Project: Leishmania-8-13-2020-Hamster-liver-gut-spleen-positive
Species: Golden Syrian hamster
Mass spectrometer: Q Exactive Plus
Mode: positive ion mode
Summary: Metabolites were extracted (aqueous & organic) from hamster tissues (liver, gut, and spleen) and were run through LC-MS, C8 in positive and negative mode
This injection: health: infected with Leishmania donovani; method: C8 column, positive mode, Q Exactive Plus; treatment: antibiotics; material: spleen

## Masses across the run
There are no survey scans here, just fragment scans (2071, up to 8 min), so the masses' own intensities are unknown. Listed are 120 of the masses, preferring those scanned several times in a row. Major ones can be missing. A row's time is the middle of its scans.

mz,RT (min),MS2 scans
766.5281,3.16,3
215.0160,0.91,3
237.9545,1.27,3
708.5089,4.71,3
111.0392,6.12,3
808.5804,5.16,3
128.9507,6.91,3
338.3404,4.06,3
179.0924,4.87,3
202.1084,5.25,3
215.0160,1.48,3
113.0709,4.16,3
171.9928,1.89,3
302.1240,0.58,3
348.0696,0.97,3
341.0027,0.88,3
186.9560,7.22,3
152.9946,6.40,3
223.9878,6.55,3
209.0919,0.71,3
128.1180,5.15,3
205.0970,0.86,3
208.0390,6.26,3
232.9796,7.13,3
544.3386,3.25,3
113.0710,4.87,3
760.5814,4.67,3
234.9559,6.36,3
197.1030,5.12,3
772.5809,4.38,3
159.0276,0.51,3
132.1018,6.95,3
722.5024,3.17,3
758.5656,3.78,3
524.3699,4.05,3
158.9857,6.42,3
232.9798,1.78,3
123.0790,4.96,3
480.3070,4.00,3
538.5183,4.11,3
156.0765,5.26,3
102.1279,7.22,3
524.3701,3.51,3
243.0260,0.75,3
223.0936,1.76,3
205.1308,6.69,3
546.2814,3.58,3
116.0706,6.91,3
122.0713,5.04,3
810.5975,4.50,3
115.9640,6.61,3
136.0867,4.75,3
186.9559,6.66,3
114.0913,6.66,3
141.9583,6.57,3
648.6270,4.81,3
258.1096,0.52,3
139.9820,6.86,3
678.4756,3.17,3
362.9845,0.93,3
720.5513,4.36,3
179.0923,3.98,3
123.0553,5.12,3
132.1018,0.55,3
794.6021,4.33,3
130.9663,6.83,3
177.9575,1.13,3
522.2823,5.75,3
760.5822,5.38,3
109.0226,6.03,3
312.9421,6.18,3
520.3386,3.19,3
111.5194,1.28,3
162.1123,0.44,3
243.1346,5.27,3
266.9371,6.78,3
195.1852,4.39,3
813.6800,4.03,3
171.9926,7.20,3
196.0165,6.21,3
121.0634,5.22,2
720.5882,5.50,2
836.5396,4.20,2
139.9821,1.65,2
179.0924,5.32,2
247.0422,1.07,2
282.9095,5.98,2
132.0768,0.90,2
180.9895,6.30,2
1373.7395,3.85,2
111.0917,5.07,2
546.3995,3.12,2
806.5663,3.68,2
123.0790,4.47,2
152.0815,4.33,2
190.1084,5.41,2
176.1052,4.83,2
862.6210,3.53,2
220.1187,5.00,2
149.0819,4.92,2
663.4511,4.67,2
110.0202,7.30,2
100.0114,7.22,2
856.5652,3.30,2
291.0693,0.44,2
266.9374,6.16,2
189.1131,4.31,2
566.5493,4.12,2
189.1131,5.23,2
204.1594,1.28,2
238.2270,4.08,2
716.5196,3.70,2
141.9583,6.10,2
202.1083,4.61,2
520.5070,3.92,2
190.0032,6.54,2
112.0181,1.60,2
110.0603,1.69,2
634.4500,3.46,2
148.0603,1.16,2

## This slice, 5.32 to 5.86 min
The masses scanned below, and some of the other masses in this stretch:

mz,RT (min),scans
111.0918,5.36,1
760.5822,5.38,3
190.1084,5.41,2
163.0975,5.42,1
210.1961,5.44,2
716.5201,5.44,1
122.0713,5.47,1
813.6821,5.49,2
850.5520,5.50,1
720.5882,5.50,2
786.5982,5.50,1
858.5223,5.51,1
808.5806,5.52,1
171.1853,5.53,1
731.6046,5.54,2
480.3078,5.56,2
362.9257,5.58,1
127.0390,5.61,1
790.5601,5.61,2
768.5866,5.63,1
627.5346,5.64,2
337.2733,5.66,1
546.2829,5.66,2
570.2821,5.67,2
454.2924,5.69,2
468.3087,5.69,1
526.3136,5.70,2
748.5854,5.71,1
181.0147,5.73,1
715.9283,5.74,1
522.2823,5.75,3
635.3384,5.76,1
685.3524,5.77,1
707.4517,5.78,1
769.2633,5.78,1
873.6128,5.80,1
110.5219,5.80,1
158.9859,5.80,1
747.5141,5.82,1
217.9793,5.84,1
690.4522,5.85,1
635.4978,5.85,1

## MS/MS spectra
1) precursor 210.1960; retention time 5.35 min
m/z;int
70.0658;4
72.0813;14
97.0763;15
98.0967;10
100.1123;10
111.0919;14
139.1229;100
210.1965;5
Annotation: Composition C12H24N3+; not identified further.

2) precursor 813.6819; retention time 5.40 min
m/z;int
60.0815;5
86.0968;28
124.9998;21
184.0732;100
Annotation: Fragments: 184.0732 C5H15NO4P+, 124.9998 C2H6O4P+, 86.0968 C5H12N+, 60.0815 C3H10N+. Lipid: SM 42:2;O2 (C47H93N2O6P, [M+H]+). Only the total of carbons and double bonds is known.

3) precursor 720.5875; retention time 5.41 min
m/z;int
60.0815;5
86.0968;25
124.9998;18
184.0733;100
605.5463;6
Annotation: Fragments: 184.0733 C5H15NO4P+, 124.9998 C2H6O4P+, 86.0968 C5H12N+. Level 3: PC O-32:0 | C40H82NO7P | [M+H]+.

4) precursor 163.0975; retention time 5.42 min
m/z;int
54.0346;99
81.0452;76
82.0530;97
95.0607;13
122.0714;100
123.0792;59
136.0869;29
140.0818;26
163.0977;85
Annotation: Peaks explained: 136.0869 C7H10N3+, 122.0714 C6H8N3+, 81.0452 C4H5N2+, 54.0346 C3H4N+. Composition C8H11N4+; not identified further.

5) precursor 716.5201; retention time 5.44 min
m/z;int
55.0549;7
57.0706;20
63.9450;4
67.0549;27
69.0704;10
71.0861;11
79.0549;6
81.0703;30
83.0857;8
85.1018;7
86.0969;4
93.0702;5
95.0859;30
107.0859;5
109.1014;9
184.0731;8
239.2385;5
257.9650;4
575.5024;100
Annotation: Fragment formulas: 575.5024 C37H67O4+, 81.0703 C6H9+. Composition C39H75NO8P+; not identified further. Likely class: Glycerophospholipids.

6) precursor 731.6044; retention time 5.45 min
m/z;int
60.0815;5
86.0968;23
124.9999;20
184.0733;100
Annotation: Assigned ions: 184.0733 C5H15NO4P+, 86.0968 C5H12N+. SM 36:1;O2, C41H83N2O6P, [M+H]+; sphingomyelin by its class-specific fragments.

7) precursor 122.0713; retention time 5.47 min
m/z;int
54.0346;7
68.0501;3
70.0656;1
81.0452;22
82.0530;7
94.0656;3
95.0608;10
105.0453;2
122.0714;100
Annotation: Composition C6H8N3+; not identified further.

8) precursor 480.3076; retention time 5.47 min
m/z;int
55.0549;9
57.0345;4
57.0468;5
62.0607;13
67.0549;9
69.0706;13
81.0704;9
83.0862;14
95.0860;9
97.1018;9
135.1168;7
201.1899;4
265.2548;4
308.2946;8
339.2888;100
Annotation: [M+H]+ of LPE 18:1, C23H46NO7P (rule-based lipid annotation).

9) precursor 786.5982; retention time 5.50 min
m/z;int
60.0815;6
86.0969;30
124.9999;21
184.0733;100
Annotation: Level 3: PC 36:2 | C44H84NO8P | [M+H]+.

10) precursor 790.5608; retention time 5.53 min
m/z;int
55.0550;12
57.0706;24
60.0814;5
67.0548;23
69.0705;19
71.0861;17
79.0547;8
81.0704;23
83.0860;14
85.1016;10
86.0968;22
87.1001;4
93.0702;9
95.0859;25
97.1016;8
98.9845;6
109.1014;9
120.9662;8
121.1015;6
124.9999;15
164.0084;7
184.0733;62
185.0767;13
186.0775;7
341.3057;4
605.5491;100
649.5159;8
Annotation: [M+H]+ of PS 36:1, C42H80NO10P (rule-based lipid annotation).

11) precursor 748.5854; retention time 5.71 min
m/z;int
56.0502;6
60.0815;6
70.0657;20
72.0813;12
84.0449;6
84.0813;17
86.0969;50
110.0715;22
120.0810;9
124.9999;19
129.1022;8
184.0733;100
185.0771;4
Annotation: Assigned ions: 184.0733 C5H15NO4P+, 124.9999 C2H6O4P+, 86.0969 C5H12N+, 70.0657 C4H8N+. Fragments are those of a phosphatidylcholine. Mass fits PC 33:0, C41H82NO8P, as [M+H]+. Only the total of carbons and double bonds is known.

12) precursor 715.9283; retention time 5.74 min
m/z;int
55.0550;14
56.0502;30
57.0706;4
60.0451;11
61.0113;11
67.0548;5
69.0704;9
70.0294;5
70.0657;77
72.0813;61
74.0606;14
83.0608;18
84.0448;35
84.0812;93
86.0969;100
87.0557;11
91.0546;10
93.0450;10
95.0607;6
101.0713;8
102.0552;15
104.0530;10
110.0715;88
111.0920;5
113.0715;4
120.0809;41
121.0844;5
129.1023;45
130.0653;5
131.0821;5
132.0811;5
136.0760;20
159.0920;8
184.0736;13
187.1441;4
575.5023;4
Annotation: Fragments with one fitting formula: 110.0715 C5H8N3+, 86.0969 C5H12N+, 84.0812 C5H10N+, 72.0813 C4H10N+, 70.0657 C4H8N+. Often a marker: 110.0715 (histidine immonium), 84.0812 (lysine or pipecolate immonium), 70.0657 (proline immonium); isomers are possible.

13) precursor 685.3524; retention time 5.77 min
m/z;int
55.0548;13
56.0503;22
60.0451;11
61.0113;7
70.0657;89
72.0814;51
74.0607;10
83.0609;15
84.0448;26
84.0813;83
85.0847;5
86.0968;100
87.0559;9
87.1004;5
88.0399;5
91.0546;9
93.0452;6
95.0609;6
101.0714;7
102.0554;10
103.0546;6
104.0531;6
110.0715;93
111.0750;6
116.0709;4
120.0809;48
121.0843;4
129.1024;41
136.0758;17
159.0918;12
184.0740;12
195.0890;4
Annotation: Fragments with one fitting formula: 110.0715 C5H8N3+, 86.0968 C5H12N+, 84.0813 C5H10N+, 72.0814 C4H10N+, 70.0657 C4H8N+. Often a marker: 110.0715 (histidine immonium), 84.0813 (lysine or pipecolate immonium), 70.0657 (proline immonium); isomers are possible.

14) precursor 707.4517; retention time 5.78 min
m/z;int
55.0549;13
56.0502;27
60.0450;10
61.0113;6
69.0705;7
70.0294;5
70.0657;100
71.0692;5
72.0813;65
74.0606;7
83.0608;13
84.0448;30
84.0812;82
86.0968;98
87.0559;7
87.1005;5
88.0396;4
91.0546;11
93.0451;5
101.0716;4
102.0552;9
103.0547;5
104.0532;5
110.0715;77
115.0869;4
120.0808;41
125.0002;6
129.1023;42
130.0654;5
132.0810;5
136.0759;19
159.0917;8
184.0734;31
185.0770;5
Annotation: Fragments with one fitting formula: 110.0715 C5H8N3+, 86.0968 C5H12N+, 84.0812 C5H10N+, 72.0813 C4H10N+, 70.0657 C4H8N+. Often a marker: 110.0715 (histidine immonium), 84.0812 (lysine or pipecolate immonium), 70.0657 (proline immonium); isomers are possible.

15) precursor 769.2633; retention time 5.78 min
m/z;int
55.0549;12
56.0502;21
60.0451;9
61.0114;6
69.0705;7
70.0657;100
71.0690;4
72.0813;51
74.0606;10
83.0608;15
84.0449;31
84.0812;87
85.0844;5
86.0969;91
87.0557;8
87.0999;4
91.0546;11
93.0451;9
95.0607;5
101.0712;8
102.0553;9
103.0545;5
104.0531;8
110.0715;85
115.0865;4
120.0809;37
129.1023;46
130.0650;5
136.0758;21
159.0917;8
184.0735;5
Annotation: Fragments with one fitting formula: 110.0715 C5H8N3+, 86.0969 C5H12N+, 84.0812 C5H10N+, 72.0813 C4H10N+, 70.0657 C4H8N+. Often a marker: 110.0715 (histidine immonium), 84.0812 (lysine or pipecolate immonium), 70.0657 (proline immonium); isomers are possible.

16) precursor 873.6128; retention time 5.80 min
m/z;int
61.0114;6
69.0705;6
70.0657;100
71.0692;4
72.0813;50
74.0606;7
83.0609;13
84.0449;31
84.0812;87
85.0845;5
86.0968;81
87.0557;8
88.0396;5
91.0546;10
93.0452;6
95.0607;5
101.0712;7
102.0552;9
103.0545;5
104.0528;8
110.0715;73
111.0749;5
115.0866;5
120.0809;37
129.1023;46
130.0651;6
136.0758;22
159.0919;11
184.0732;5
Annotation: Fragments with one fitting formula: 110.0715 C5H8N3+, 86.0968 C5H12N+, 84.0812 C5H10N+, 72.0813 C4H10N+, 70.0657 C4H8N+. Often a marker: 110.0715 (histidine immonium), 84.0812 (lysine or pipecolate immonium), 70.0657 (proline immonium); isomers are possible.

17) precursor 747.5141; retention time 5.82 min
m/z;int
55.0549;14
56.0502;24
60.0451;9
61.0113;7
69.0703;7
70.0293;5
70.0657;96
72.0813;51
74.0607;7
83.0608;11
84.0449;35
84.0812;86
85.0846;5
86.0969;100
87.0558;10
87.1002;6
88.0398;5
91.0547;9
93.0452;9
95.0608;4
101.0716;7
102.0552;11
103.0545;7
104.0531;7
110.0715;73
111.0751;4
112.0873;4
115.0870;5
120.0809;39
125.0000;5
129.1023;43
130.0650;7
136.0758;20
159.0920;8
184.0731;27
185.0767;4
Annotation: Fragments with one fitting formula: 110.0715 C5H8N3+, 86.0969 C5H12N+, 84.0812 C5H10N+, 72.0813 C4H10N+, 70.0657 C4H8N+. Often a marker: 110.0715 (histidine immonium), 84.0812 (lysine or pipecolate immonium), 70.0657 (proline immonium); isomers are possible. Ranked ion formulas (unconfirmed): C42H71N2O9+, score 0.19.

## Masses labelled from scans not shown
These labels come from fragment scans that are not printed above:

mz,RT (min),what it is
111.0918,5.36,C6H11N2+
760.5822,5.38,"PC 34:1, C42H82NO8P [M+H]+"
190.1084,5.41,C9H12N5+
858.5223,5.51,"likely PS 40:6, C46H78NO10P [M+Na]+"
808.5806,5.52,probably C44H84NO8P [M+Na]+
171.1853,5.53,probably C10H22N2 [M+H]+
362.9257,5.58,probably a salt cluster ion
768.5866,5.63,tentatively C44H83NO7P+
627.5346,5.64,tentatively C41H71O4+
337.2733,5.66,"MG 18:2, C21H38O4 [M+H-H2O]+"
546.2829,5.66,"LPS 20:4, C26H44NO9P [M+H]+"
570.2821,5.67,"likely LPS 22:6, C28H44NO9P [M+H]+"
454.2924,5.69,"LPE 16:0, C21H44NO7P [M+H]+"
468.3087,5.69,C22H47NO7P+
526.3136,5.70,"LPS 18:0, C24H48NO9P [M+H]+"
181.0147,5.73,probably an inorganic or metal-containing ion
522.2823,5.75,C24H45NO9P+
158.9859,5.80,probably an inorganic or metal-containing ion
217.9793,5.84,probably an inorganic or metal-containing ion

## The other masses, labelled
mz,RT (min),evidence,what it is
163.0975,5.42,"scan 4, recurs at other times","C8H11N4+ (perhaps background, or a peak's tail)"
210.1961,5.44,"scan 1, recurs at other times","C12H24N3+ (perhaps background, or a peak's tail)"
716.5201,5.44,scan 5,C39H75NO8P+
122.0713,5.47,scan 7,C6H8N3+
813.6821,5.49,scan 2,"SM 42:2;O2, C47H93N2O6P [M+H]+"
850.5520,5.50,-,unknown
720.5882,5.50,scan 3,"PC O-32:0, C40H82NO7P [M+H]+"
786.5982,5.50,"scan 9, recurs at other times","PC 36:2, C44H84NO8P [M+H]+ (perhaps background, or a peak's tail)"
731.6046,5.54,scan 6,"SM 36:1;O2, C41H83N2O6P [M+H]+"
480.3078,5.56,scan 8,"LPE 18:1, C23H46NO7P [M+H]+"
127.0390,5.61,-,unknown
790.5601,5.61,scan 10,"PS 36:1, C42H80NO10P [M+H]+"
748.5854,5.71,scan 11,"PC 33:0, C41H82NO8P [M+H]+"
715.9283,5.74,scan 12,unknown
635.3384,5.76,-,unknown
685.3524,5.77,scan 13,unknown
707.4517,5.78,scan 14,unknown
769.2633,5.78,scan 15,unknown
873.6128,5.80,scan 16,unknown
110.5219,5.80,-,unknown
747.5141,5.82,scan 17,unknown
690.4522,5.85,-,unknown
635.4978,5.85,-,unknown